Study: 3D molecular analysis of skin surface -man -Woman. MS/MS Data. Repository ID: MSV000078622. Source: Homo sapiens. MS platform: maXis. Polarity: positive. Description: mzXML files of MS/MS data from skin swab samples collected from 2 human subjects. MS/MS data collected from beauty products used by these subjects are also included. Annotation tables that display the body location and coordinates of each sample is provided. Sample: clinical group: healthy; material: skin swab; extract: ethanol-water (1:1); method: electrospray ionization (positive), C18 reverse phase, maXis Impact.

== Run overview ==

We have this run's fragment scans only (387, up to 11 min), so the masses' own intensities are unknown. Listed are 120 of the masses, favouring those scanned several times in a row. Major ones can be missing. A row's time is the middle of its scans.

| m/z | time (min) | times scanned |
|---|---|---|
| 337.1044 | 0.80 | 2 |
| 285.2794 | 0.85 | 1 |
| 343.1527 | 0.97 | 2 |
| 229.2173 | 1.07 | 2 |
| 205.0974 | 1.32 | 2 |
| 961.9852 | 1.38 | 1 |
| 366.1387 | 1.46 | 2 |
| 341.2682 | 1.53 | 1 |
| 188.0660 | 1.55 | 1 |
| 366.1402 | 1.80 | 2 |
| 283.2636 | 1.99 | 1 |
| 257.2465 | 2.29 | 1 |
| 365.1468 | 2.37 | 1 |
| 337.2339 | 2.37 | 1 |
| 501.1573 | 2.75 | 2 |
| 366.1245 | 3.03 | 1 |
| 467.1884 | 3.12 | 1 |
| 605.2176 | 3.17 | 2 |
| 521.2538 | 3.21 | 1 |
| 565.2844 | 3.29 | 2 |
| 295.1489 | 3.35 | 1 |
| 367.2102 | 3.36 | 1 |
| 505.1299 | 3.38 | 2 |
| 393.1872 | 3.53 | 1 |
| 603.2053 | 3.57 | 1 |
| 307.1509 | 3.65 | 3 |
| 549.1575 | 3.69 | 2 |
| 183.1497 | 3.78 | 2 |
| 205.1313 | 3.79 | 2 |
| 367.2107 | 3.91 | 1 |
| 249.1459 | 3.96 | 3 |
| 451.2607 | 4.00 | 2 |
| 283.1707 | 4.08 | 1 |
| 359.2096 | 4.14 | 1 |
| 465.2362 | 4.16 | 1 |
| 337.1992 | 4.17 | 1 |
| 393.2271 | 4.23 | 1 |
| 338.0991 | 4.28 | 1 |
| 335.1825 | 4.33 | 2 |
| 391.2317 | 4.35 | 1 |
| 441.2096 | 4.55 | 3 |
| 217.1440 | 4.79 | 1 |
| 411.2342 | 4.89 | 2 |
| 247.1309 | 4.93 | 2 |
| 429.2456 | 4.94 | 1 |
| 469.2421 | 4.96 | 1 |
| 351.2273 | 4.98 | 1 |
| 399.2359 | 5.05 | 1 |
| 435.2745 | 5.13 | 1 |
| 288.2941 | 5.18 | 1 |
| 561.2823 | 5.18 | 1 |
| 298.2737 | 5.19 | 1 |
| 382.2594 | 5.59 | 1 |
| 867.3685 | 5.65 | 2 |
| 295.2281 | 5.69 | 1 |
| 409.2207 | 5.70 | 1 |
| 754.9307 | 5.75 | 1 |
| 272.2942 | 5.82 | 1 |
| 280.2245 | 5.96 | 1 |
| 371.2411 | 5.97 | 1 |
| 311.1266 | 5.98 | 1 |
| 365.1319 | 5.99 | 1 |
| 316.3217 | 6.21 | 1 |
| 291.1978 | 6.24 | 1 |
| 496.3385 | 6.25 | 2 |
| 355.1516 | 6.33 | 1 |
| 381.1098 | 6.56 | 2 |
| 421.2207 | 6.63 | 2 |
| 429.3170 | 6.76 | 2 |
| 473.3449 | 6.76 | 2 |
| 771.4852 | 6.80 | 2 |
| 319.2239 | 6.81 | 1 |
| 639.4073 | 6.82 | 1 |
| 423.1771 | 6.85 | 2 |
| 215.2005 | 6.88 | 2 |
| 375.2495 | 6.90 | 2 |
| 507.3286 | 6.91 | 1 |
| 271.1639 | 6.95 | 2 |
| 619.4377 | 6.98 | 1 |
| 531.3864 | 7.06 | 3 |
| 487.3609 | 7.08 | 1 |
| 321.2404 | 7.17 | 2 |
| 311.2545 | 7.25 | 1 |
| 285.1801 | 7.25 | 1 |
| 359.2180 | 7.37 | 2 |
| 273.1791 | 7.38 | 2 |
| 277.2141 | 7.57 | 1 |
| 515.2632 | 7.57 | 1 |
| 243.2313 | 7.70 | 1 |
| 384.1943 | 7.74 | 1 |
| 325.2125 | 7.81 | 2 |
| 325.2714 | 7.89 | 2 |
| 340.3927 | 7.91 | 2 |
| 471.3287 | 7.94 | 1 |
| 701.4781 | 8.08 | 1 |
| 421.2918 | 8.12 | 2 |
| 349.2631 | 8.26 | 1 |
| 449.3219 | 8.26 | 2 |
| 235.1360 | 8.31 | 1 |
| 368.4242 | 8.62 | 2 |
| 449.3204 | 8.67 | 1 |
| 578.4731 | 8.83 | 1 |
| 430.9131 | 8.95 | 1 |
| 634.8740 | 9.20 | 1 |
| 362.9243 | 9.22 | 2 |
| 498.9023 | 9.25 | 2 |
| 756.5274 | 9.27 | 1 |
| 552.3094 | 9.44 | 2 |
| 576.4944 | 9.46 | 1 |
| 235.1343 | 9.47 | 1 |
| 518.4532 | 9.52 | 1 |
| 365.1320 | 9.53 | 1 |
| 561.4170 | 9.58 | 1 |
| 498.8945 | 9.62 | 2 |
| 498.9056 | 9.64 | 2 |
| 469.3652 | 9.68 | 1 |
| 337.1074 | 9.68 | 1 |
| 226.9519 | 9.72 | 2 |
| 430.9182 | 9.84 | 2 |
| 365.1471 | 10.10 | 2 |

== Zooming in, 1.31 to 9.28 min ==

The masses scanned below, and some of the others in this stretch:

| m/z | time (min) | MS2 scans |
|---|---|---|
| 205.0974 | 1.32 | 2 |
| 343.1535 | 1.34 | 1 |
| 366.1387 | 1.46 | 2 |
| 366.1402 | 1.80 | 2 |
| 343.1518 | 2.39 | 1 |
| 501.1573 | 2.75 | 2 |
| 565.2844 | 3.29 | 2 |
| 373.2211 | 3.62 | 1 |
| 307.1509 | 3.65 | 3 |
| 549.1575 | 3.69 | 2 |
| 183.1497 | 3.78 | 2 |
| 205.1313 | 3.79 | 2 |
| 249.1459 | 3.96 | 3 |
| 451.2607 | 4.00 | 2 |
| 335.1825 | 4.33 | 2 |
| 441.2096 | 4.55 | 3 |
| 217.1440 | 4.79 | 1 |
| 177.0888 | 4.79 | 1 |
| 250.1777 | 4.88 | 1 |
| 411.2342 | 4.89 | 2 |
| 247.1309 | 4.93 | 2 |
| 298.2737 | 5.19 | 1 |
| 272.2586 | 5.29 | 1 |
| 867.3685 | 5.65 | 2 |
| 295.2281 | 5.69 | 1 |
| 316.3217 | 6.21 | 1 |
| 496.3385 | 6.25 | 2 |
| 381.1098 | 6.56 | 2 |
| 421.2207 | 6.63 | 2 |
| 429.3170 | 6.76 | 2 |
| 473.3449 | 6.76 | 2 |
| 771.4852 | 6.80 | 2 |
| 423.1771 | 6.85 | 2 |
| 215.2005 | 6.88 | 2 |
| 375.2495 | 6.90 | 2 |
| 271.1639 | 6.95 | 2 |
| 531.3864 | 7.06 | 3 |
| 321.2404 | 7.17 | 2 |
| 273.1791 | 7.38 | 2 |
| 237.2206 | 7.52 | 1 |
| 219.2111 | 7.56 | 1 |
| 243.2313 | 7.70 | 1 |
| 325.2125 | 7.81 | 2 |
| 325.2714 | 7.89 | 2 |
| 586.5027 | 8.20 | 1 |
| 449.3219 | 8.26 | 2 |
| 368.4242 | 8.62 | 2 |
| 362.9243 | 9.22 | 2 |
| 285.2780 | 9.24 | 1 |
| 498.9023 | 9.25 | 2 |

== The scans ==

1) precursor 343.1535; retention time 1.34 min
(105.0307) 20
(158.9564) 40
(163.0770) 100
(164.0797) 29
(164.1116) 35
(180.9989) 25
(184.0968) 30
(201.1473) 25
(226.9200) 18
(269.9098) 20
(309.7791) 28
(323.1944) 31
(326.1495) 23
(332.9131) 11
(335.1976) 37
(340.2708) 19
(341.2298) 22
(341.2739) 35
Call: Composition C20H23O5+; not identified further. This scan alone may not settle the call. Some main peaks are unassigned, so the spectrum may be mixed.

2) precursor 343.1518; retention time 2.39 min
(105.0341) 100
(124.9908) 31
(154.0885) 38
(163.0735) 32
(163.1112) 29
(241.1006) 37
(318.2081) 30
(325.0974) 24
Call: [M+H]+ of C20H22O5; best candidate, uncertain: Di(propylene glycol) dibenzoate, CC(COCC(C)OC(=O)c1ccccc1)OC(=O)c1ccccc1. This scan alone may not settle the call. Estimated probability 0.58.
Fragment ions:
105.0341 C7H5O+
163.1112 C11H15O+
241.1006 C19H13+
Chance of each structure for C20H22O5 [M+H]+:
Di(propylene glycol) dibenzoate, CC(COCC(C)OC(=O)c1ccccc1)OC(=O)c1ccccc1 0.58
2-(2-benzoyloxypropoxy)propyl benzoate, CC(COC(=O)c1ccccc1)OCC(C)OC(=O)c1ccccc1 0.06
3-(3-benzoyloxypropoxy)propyl benzoate, O=C(OCCCOCCCOC(=O)c1ccccc1)c1ccccc1 0.05
other 0.31

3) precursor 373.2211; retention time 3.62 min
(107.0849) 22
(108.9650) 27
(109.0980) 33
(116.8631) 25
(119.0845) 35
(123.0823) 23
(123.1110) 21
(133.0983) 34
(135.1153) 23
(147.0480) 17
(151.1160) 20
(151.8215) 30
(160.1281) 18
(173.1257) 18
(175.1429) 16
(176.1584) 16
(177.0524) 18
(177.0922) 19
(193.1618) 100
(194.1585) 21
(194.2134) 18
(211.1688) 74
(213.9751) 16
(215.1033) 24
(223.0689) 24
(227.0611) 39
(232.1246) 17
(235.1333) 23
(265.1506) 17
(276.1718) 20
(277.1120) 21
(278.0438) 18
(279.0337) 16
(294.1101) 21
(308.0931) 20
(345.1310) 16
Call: Tentative composition C19H33O7+. Some main peaks are unassigned, so the spectrum may be mixed.

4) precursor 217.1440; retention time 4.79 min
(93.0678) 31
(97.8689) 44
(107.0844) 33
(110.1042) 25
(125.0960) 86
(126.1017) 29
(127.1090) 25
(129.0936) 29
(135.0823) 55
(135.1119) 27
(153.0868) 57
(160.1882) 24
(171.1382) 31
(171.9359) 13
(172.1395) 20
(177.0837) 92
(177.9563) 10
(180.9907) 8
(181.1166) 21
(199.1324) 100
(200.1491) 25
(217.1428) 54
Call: Composition C11H21O4+; not identified further. Some main peaks are unassigned, so the spectrum may be mixed.

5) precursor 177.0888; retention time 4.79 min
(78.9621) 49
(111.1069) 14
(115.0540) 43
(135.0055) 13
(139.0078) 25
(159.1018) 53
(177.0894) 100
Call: Composition C9H14NaO2+; not identified further. Another ion of the same compound would help confirm this.

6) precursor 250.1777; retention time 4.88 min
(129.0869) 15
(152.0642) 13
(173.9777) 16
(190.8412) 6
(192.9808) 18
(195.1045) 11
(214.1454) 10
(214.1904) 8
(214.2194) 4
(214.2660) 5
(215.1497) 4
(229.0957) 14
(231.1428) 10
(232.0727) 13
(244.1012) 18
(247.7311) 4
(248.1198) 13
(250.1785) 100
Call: Tentative composition C13H25NNaO2+. Another ion of the same compound would help confirm this.

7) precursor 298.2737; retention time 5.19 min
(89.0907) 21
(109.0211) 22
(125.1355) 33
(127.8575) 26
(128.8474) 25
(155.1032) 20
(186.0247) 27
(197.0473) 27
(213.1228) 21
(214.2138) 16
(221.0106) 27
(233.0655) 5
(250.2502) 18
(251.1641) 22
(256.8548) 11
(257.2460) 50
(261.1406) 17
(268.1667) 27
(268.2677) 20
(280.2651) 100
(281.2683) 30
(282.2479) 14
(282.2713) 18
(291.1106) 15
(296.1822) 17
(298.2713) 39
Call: Composition C18H36NO2+; not identified further. This scan alone may not settle the call. Some main peaks are unassigned, so the spectrum may be mixed.

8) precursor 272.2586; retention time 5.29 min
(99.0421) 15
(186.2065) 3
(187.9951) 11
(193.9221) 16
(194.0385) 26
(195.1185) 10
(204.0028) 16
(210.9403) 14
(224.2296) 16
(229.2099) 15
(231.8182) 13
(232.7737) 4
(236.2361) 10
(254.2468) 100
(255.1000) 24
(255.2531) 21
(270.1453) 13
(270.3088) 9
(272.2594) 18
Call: Tentative composition C16H34NO2+. Some main peaks are unassigned, so the spectrum may be mixed.

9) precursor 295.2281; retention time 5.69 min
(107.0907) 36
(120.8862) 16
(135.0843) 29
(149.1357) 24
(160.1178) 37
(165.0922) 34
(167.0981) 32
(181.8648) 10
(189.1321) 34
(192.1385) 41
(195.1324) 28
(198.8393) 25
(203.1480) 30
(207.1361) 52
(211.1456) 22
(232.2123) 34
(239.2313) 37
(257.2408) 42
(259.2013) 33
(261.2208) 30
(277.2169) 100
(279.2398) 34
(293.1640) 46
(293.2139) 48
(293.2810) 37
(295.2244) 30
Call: Tentative composition C18H31O3+. Some main peaks are unassigned, so the spectrum may be mixed.

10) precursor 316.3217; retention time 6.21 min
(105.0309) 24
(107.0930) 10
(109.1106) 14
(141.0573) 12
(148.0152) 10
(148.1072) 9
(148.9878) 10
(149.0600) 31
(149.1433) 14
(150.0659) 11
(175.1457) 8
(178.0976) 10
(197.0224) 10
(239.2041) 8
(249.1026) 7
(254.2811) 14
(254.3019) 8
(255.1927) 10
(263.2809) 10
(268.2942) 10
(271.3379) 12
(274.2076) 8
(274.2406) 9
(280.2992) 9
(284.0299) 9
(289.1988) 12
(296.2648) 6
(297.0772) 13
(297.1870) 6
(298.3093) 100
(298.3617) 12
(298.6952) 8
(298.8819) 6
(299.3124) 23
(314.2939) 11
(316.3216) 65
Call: Tentative composition C19H42NO2+.

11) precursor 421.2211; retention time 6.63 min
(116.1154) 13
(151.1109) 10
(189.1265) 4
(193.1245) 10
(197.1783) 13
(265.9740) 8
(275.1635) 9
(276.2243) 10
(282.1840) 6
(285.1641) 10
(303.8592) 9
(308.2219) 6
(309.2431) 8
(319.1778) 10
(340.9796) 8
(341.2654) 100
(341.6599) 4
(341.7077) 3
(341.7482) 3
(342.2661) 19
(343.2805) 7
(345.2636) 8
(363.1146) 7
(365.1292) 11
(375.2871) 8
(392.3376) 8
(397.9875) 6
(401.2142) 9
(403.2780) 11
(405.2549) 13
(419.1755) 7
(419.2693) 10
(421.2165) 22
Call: C18H38NaO7S+; most likely C18H38O7S as [M+Na]+. No structure assigned. Estimated probability 0.85. Class: Organic sulfuric acids and derivatives. This scan alone may not settle the call.
Fragment ions:
193.1245 C9H21O2S+
309.2431 C17H34NaO3+
341.2654 C18H38NaO4+
Chance of each structure for C18H38O7S [M+Na]+:
2-[2-(2-dodecoxyethoxy)ethoxy]ethyl hydrogen sulfate, CCCCCCCCCCCCOCCOCCOCCOS(=O)(=O)O 0.45
other 0.55

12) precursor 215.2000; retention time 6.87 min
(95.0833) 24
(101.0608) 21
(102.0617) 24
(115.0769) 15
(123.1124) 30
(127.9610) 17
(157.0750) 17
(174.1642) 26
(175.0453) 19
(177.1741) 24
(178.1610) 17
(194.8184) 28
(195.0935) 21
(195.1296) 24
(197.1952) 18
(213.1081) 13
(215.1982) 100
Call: Tentative composition C13H27O2+. This scan alone may not settle the call. Some main peaks are unassigned, so the spectrum may be mixed.

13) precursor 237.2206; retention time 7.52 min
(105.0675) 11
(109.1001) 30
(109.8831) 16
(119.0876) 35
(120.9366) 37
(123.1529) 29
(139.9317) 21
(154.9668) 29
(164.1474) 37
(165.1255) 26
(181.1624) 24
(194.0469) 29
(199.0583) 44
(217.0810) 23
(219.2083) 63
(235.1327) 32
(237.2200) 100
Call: Tentative composition C16H29O+. This scan alone may not settle the call. Some main peaks are unassigned, so the spectrum may be mixed.

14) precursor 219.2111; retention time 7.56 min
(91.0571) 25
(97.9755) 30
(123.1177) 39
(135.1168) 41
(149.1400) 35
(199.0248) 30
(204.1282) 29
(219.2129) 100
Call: Tentative composition C16H27+. Possibly formed in the source.

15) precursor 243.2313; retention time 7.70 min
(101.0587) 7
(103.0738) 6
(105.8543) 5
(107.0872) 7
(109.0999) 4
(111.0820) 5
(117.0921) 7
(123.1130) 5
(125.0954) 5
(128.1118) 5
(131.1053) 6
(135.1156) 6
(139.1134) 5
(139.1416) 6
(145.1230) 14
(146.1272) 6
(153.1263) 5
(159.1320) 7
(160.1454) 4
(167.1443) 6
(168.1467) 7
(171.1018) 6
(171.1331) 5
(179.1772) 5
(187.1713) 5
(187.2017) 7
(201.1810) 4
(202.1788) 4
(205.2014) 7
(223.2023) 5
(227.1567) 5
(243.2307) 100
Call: Tentative composition C15H31O2+.

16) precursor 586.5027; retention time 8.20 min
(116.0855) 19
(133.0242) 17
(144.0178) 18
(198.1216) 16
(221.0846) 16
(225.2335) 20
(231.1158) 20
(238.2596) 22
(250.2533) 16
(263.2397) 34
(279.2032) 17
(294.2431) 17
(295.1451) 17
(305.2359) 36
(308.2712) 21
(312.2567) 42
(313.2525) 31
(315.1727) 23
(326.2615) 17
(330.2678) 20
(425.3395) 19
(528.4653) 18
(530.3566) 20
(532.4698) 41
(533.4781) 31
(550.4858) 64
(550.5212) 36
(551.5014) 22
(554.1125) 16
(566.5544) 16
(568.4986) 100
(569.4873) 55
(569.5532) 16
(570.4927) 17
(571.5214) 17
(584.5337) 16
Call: Tentative composition C34H68NO6+. Some main peaks are unassigned, so the spectrum may be mixed.

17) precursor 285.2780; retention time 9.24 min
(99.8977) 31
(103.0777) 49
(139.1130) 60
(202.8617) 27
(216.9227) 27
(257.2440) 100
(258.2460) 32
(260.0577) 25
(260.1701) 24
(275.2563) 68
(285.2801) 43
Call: Tentative composition C18H37O2+. Some main peaks are unassigned, so the spectrum may be mixed.

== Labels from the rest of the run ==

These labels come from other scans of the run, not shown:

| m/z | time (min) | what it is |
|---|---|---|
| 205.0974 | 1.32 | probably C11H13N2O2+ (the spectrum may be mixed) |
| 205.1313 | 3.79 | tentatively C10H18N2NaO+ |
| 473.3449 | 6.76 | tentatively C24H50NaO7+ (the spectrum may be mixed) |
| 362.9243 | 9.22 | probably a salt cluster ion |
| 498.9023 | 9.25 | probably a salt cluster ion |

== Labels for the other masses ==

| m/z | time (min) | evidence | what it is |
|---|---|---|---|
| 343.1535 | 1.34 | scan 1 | probably C20H23O5+ (the spectrum may be mixed) |
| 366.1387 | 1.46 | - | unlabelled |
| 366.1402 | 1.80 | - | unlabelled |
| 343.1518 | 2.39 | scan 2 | tentatively Di(propylene glycol) dibenzoate, C20H22O5 [M+H]+, usually a lab contaminant |
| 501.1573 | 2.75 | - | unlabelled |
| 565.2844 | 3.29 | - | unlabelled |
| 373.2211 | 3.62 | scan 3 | tentatively C19H33O7+ (the spectrum may be mixed) |
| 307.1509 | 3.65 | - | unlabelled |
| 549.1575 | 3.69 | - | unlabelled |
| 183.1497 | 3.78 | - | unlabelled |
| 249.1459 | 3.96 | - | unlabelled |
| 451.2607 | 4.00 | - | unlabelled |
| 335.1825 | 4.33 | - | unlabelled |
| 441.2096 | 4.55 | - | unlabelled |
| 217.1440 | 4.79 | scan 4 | probably C11H21O4+ (the spectrum may be mixed) |
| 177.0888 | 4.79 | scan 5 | probably C9H14NaO2+ |
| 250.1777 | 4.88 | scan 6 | tentatively C13H25NNaO2+ |
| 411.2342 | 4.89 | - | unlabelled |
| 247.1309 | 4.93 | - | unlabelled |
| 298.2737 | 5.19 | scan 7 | probably C18H36NO2+ (the spectrum may be mixed) |
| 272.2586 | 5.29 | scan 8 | tentatively C16H34NO2+ (the spectrum may be mixed) |
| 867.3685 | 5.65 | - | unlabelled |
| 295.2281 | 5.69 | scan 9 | tentatively C18H31O3+ (the spectrum may be mixed) |
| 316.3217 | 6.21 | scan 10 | tentatively C19H42NO2+ |
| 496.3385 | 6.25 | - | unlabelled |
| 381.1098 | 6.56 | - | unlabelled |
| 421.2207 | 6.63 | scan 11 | probably C18H38O7S [M+Na]+ |
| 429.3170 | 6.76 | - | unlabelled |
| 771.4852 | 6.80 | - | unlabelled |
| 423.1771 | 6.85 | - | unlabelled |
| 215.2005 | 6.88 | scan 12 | tentatively C13H27O2+ (the spectrum may be mixed) |
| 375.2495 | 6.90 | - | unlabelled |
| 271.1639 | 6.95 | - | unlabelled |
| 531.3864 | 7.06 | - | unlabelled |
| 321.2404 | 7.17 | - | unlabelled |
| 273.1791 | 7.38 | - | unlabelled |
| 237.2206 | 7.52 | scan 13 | tentatively C16H29O+ (the spectrum may be mixed) |
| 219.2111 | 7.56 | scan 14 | tentatively C16H27+ |
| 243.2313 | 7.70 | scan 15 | tentatively C15H31O2+ |
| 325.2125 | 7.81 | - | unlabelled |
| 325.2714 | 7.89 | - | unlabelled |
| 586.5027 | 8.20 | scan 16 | tentatively C34H68NO6+ (the spectrum may be mixed) |
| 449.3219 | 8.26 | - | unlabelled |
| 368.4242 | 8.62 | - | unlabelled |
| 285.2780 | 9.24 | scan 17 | tentatively C18H37O2+ (the spectrum may be mixed) |